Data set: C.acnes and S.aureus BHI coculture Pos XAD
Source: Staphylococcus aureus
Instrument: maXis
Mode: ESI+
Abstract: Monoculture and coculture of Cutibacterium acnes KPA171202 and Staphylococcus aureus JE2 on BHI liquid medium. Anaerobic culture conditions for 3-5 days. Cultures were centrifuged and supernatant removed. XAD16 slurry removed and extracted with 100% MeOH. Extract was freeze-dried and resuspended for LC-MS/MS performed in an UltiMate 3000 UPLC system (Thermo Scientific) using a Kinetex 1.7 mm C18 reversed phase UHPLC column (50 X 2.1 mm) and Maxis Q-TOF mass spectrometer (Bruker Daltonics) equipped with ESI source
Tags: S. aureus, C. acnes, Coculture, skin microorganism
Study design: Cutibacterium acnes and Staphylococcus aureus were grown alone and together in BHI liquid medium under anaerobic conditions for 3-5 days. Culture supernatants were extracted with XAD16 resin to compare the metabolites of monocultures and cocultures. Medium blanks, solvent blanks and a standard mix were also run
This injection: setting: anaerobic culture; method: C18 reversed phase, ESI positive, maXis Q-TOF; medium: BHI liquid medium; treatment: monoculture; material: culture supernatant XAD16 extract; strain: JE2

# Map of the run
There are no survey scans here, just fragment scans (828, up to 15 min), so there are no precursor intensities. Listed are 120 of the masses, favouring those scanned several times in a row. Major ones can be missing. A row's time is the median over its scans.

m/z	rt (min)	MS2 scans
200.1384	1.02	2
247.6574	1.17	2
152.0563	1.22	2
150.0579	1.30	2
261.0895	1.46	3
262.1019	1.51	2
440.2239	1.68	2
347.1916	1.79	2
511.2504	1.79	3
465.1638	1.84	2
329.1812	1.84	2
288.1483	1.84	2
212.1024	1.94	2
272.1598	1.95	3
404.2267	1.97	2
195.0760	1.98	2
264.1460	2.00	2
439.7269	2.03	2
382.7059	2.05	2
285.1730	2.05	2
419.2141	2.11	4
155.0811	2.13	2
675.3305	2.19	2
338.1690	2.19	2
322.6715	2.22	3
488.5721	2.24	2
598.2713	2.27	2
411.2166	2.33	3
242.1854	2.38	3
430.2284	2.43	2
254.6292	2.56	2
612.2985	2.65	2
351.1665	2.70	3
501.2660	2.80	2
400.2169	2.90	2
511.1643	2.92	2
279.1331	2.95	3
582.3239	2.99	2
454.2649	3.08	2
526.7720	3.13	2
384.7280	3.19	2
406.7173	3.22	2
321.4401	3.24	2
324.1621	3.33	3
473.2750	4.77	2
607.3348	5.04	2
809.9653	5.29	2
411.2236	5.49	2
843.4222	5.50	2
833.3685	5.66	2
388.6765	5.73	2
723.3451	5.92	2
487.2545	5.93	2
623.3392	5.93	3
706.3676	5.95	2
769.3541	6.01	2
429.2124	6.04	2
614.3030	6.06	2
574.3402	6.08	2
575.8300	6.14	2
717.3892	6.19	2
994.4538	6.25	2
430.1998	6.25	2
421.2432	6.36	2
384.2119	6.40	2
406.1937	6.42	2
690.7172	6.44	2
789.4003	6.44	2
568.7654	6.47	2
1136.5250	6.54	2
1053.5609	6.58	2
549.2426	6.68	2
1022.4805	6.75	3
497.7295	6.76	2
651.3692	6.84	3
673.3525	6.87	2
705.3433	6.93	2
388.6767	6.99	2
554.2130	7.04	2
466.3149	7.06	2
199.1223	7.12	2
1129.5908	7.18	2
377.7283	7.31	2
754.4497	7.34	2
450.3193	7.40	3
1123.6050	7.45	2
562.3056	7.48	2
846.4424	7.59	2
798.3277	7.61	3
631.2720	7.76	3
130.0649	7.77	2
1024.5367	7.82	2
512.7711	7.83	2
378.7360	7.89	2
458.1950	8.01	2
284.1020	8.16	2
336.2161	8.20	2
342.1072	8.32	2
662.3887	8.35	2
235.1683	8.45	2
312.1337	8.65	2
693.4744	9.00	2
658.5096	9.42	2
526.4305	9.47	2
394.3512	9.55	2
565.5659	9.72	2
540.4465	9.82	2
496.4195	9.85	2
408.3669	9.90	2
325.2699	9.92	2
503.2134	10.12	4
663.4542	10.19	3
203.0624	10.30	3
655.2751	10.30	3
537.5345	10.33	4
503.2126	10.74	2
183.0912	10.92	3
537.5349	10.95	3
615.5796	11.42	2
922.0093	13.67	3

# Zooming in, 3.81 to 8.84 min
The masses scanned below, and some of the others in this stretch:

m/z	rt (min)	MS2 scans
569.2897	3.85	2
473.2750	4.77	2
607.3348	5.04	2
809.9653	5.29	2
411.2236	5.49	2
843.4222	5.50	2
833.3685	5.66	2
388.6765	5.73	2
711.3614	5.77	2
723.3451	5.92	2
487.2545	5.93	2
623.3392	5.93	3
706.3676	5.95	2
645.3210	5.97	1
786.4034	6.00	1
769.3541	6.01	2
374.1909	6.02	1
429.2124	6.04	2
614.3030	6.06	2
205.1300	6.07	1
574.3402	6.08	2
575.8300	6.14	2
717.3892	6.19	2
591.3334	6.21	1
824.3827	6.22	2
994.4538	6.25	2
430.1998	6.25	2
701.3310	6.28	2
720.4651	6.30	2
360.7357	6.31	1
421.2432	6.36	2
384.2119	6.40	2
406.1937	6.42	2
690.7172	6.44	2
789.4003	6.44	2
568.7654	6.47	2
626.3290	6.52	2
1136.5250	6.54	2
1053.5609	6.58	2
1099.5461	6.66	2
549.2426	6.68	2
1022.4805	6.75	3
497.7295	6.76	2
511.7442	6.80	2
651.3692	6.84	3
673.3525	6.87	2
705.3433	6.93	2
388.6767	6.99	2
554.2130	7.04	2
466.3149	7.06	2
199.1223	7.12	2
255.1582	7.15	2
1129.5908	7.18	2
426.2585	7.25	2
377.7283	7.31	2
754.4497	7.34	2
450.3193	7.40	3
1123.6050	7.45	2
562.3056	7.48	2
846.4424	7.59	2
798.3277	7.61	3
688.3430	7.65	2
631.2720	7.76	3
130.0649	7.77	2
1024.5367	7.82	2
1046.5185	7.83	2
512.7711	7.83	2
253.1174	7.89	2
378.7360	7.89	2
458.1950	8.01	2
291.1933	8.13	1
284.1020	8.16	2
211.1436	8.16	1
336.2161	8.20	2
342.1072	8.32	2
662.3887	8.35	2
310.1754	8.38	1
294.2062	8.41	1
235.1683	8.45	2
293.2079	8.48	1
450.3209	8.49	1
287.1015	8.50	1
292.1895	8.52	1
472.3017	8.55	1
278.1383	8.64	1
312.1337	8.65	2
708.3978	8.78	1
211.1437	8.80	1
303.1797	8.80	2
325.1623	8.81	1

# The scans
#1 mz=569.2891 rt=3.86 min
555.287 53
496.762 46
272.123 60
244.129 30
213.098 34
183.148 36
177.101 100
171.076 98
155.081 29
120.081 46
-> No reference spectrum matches. Formula: undetermined. Fragments with one fitting formula: 171.076 C7H11N2O3+, 155.081 C7H11N2O2+, 120.081 C8H10N+. Commonly read as 120.081 (phenylalanine immonium), though other structures fit.

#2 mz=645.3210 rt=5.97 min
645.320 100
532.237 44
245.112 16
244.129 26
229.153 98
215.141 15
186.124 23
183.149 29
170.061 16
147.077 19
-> C29H46N6NaO9+; most likely C29H46N6O9 as [M+Na]+. No structure assigned. A better scan would help confirm this.
Peak formulas, by exact mass:
- 645.320 = precursor
- 244.129 = C10H18N3O4+
- 215.141 = C13H20NaO+
- 183.149 = C10H19N2O+

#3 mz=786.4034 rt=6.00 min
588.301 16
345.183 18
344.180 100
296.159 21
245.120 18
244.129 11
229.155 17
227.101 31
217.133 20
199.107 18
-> C38H56N7O11+; most likely C38H55N7O11 as [M+H]+. No structure assigned.
Peak formulas, by exact mass:
- 588.301 = C29H42N5O8+
- 344.180 = C15H26N3O6+
- 296.159 = C14H22N3O4+
- 244.129 = C10H18N3O4+
- 229.155 = C11H21N2O3+
- 227.101 = C10H15N2O4+
- 217.133 = C13H17N2O+
- 199.107 = C9H15N2O3+

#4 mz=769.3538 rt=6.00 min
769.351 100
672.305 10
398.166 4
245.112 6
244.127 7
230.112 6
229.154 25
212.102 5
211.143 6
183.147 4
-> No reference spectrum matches. Formula: undetermined.

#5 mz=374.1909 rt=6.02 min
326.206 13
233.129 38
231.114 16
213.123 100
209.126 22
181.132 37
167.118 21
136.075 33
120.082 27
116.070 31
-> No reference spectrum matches. Formula: undetermined. Fragments with one fitting formula: 167.118 C9H15N2O+, 136.075 C8H10NO+, 116.070 C5H10NO2+. Commonly read as 136.075 (tyrosine immonium), though other structures fit.

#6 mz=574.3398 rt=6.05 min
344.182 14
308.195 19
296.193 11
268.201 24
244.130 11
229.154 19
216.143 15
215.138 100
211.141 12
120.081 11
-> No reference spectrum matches. Formula: undetermined. Fragments with one fitting formula: 120.081 C8H10N+.

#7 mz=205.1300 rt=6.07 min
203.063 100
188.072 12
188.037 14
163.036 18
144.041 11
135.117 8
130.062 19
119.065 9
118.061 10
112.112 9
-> Ion formula probably C10H18N2NaO+. This ion alone may not settle the call. Much of the strong signal is not assigned to this ion.

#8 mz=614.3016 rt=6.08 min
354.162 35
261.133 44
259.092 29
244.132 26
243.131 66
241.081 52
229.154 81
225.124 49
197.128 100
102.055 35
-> Ion formula probably C27H44N5O11+. A better scan would help confirm this.
Peak formulas, by exact mass:
- 259.092 = C10H15N2O6+
- 243.131 = C9H17N5O3+•
- 241.081 = C10H13N2O5+
- 229.154 = C11H21N2O3+
- 225.124 = C11H17N2O3+
- 197.128 = C10H17N2O2+
- 102.055 = C4H8NO2+

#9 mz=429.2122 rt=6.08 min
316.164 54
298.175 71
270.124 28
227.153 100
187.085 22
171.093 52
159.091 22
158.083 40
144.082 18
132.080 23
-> Reads as calcium adduct ion (CaC18H35N3O6+).

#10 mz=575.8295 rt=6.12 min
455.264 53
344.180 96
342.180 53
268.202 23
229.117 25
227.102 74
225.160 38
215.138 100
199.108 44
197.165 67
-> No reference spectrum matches. Formula: undetermined.

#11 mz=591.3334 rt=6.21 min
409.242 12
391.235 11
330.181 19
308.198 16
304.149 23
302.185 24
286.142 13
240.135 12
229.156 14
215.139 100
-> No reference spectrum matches. Formula: undetermined.

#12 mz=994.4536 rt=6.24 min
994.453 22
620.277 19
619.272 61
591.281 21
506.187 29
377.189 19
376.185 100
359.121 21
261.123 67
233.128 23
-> Ion formula probably C47H64N9O15+.
Peak formulas, by exact mass:
- 994.453 = precursor
- 376.185 = C19H26N3O5+
- 359.121 = C14H15N8O4+
- 261.123 = C14H17N2O3+
- 233.128 = C13H17N2O2+

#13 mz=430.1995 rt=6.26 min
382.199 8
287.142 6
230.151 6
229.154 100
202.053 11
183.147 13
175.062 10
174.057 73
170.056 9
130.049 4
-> C19H32N3O6S+; most likely C19H31N3O6S as [M+H]+. No structure assigned. Class: Carboxylic acids and derivatives.
Peak formulas, by exact mass:
- 287.142 = C13H23N2O3S+
- 229.154 = C11H21N2O3+
- 202.053 = C8H12NO3S+
- 174.057 = C7H12NO2S+
- 170.056 = C6H8N3O3+
- 130.049 = C5H8NO3+

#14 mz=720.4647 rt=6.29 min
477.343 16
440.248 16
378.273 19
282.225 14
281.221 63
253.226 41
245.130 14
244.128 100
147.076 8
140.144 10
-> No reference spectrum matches. Formula: undetermined. Fragments with one fitting formula: 147.076 C5H11N2O3+, 140.144 C9H18N+.

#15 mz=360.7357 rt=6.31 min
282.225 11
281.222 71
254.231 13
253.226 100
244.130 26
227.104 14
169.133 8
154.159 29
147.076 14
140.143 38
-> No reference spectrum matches. Formula: undetermined. Fragments with one fitting formula: 154.159 C10H20N+, 147.076 C5H11N2O3+, 140.143 C9H18N+.

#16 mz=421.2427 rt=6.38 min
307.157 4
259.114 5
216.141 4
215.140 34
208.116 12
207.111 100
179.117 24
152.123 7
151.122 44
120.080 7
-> C21H33N4O5+; most likely C21H32N4O5 as [M+H]+. No structure assigned.

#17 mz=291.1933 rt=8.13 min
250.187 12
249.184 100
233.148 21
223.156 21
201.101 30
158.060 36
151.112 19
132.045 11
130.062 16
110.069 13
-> Ion formula C18H27O3+; adduct and structure open. A better scan would help confirm this. Much of the strong signal is not assigned to this ion.

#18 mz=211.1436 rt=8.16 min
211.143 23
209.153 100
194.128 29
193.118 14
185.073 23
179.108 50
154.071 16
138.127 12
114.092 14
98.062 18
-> Ion formula probably C11H19N2O2+. The call may need more than this one scan. Much of the strong signal is not assigned to this ion.

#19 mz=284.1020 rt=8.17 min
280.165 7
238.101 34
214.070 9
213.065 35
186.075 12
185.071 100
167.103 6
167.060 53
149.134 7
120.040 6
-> C15H14N3O3+; most likely C15H13N3O3 as [M+H]+. No structure assigned. A better scan would help confirm this.
Peak formulas, by exact mass:
- 213.065 = C12H9N2O2+ (loss of C3H5NO)
- 185.071 = C11H9N2O+ (loss of C4H5NO2)
- 167.060 = C11H7N2+

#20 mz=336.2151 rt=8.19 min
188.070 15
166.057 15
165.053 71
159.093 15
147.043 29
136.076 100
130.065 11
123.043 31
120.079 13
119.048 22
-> Tentatively C10:0 N-Acyl Tyrosine, CCCCCCCCCC(=O)NC(Cc1ccc(O)cc1)C(=O)O or a related isomer (C19H29NO4, [M+H]+). A better scan would help confirm this.
Candidates for C19H29NO4 [M+H]+, with the chance of each:
- C10:0 N-Acyl Tyrosine, CCCCCCCCCC(=O)NC(Cc1ccc(O)cc1)C(=O)O, p=39%
- other, p=61%
Peak formulas, by exact mass:
- 165.053 = C9H9O3+
- 147.043 = C9H7O2+
- 136.076 = C8H10NO+
- 130.065 = C9H8N+
- 123.043 = C7H7O2+
- 119.048 = C8H7O+

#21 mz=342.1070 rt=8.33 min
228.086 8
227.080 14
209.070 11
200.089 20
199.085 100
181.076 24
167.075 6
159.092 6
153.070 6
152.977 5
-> C17H16N3O5+; most likely C17H15N3O5 as [M+H]+. No structure assigned. A better scan would help confirm this.
Candidates for C17H15N3O5 [M+H]+, with the chance of each:
- Cc1nc(C(=O)NC(CC(=O)O)C(=O)O)cc2c1[nH]c1ccccc12 (in silico), p=14%
- other, p=86%
Peak formulas, by exact mass:
- 209.070 = C13H9N2O+
- 199.085 = C12H11N2O+
- 181.076 = C12H9N2+
- 159.092 = C10H11N2+
- 153.070 = C12H9+

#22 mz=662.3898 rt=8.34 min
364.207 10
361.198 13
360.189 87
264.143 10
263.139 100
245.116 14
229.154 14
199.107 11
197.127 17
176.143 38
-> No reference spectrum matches. Formula: undetermined.

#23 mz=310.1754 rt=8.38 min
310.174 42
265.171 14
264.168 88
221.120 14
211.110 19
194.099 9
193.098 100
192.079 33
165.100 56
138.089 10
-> Ion formula probably C15H24N3O4+. A better scan would help confirm this.

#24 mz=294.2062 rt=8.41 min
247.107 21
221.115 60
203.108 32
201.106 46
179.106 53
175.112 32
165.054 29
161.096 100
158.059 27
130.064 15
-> Tentatively dopamine-C9:0, CCCCCCCCC(=O)NCCc1ccc(O)c(O)c1 or a related isomer (C17H27NO3, [M+H]+).
Candidates for C17H27NO3 [M+H]+, with the chance of each:
- dopamine-C9:0, CCCCCCCCC(=O)NCCc1ccc(O)c(O)c1, p=43%
- other, p=57%
Peak formulas, by exact mass:
- 179.106 = C11H15O2+
- 175.112 = C12H15O+
- 165.054 = C9H9O3+
- 161.096 = C11H13O+
- 158.059 = C10H8NO+
- 130.064 = C9H8N+

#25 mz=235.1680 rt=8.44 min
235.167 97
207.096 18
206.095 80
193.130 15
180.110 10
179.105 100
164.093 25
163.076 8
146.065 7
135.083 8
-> Ion formula C15H23O2+; adduct and structure open. A better scan would help confirm this.

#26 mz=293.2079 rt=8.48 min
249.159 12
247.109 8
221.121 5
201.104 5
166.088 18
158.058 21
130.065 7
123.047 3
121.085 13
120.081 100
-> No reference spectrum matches. Formula: undetermined.

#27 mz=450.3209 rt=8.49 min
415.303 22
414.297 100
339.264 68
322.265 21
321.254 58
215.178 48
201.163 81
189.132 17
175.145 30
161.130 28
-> Ion formula C26H44NO5+; adduct and structure open. A better scan would help confirm this.

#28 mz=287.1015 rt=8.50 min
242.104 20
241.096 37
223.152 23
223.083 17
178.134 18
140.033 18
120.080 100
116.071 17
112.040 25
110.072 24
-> Tentatively O=C(NC(Cc1ccccc1)C(=O)O)c1ncccc1O (C15H14N2O4, [M+H]+). Class: Carboxylic acids and derivatives.
Candidates for C15H14N2O4 [M+H]+, with the chance of each:
- O=C(NC(Cc1ccccc1)C(=O)O)c1ncccc1O, p=56%
- other, p=44%
Peak formulas, by exact mass:
- 242.104 = C14H14N2O2+•
- 223.083 = C11H13NO4+•
- 120.080 = C8H10N+
- 116.071 = C5H10NO2+
- 112.040 = C5H6NO2+

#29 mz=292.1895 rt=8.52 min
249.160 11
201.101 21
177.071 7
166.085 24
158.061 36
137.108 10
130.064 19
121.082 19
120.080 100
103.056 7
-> Ion formula C17H26NO3+; adduct and structure open. A better scan would help confirm this.

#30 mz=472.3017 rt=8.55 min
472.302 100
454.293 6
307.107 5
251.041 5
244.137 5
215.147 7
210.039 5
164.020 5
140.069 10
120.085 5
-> Ion formula C26H43NNaO5+; adduct and structure open. This ion alone may not settle the call.

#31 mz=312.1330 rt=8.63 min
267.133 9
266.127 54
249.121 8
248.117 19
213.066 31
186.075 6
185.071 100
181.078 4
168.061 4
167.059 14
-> C17H18N3O3+; most likely C17H17N3O3 as [M+H]+. No structure assigned. A better scan would help confirm this.
Candidates for C17H17N3O3 [M+H]+, with the chance of each:
- CC(C)C(NC(=O)c1cc2c(cn1)[nH]c1ccccc12)C(=O)O, p=28%
- CC(C)C(NC(=O)c1nccc2c1[nH]c1ccccc12)C(=O)O (in silico), p=8%
- other, p=64%
Peak formulas, by exact mass:
- 266.127 = C16H16N3O+ (loss of CH2O2)
- 213.066 = C12H9N2O2+ (loss of C5H9NO)
- 185.071 = C11H9N2O+
- 167.059 = C11H7N2+

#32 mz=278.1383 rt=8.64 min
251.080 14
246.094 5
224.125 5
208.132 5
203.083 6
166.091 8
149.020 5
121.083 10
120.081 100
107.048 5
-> C15H20NO4+; most likely C15H19NO4 as [M+H]+. No structure assigned. A better scan would help confirm this.
Peak formulas, by exact mass:
- 120.081 = C8H10N+
- 107.048 = C7H7O+

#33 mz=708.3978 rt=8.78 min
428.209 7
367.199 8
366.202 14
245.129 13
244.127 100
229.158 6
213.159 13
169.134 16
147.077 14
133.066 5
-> Ion formula probably C38H54N5O8+. A better scan would help confirm this.

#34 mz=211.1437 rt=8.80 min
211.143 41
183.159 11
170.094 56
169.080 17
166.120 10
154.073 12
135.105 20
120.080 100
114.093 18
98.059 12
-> Ion formula C11H19N2O2+; adduct and structure open.

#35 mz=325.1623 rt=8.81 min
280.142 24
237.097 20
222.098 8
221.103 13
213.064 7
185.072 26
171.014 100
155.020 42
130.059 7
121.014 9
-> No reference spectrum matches. Formula: undetermined. Mass differences fit CH3NO to 280.142.

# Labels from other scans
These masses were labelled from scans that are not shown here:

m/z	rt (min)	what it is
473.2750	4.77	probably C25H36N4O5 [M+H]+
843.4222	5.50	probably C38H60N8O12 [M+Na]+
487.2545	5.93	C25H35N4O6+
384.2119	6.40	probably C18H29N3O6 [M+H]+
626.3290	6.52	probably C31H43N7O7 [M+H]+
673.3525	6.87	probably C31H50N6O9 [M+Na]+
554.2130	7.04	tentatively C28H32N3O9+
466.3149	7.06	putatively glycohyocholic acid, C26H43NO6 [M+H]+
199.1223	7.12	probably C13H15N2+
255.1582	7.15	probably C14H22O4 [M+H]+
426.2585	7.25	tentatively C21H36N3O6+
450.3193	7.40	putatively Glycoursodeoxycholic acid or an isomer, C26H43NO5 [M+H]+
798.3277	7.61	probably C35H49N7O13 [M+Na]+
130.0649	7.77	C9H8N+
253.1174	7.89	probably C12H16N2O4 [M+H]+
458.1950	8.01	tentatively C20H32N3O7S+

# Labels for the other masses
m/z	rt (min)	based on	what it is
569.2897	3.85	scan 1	no label
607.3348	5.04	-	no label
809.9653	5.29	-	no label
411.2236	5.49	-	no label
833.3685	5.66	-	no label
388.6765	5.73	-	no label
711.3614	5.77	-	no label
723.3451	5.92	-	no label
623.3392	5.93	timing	probably [M+H]+ of the molecule that gives 645.3210 (C29H46N6O9)
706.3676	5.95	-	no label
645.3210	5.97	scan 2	probably C29H46N6O9 [M+Na]+
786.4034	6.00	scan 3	probably C38H55N7O11 [M+H]+
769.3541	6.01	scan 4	no label
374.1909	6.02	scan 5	no label
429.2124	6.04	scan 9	probably a calcium adduct ion
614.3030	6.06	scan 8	tentatively C27H44N5O11+
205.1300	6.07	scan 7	tentatively C10H18N2NaO+ (the spectrum may be mixed)
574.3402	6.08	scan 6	no label
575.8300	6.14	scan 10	no label
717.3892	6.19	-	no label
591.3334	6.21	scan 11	no label
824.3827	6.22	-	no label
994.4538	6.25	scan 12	tentatively C47H64N9O15+
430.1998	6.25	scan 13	probably C19H31N3O6S [M+H]+
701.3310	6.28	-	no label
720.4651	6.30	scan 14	no label
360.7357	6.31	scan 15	no label
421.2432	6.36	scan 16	probably C21H32N4O5 [M+H]+
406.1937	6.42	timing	probably [M+Na]+ of the molecule that gives 384.2119 (C18H29N3O6)
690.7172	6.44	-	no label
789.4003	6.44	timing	probably [2M+Na]+ of the molecule that gives 384.2119 (C18H29N3O6)
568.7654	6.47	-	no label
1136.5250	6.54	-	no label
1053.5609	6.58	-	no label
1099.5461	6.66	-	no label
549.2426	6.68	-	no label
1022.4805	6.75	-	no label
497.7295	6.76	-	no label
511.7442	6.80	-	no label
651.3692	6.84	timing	probably [M+H]+ of the molecule that gives 673.3525 (C31H50N6O9)
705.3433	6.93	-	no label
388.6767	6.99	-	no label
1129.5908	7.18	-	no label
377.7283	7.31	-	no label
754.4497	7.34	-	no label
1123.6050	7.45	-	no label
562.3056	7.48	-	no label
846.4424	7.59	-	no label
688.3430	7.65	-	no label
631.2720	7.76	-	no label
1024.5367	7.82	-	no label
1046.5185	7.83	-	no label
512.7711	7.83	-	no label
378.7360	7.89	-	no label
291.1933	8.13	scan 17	probably C18H27O3+ (the spectrum may be mixed)
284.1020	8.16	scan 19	probably C15H13N3O3 [M+H]+
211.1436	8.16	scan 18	tentatively C11H19N2O2+ (the spectrum may be mixed)
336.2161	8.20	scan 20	tentatively C10:0 N-Acyl Tyrosine or an isomer, C19H29NO4 [M+H]+
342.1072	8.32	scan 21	probably C17H15N3O5 [M+H]+
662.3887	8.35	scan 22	no label
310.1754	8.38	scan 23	tentatively C15H24N3O4+
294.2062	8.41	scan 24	tentatively dopamine-C9:0 or an isomer, C17H27NO3 [M+H]+
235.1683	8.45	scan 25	probably C15H23O2+
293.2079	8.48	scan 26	no label
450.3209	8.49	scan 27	probably C26H44NO5+
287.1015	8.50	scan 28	tentatively O=C(NC(Cc1ccccc1)C(=O)O)c1ncccc1O, C15H14N2O4 [M+H]+
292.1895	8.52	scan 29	probably C17H26NO3+
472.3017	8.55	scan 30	probably C26H43NNaO5+
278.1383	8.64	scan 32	probably C15H19NO4 [M+H]+
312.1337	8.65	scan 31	probably C17H17N3O3 [M+H]+
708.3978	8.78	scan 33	tentatively C38H54N5O8+
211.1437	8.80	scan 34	probably C11H19N2O2+
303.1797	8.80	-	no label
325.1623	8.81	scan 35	no label

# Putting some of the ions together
- At 5.97 min, 2 masses probably come from one molecule, C29H46N6O9: 645.3210 [M+Na]+ and 623.3392 [M+H]+.
- At 6.40 min, 3 masses probably come from one molecule, C18H29N3O6: 384.2119 [M+H]+, 406.1937 [M+Na]+ and 789.4003 [2M+Na]+.
- At 6.87 min, 2 masses probably come from one molecule, C31H50N6O9: 673.3525 [M+Na]+ and 651.3692 [M+H]+.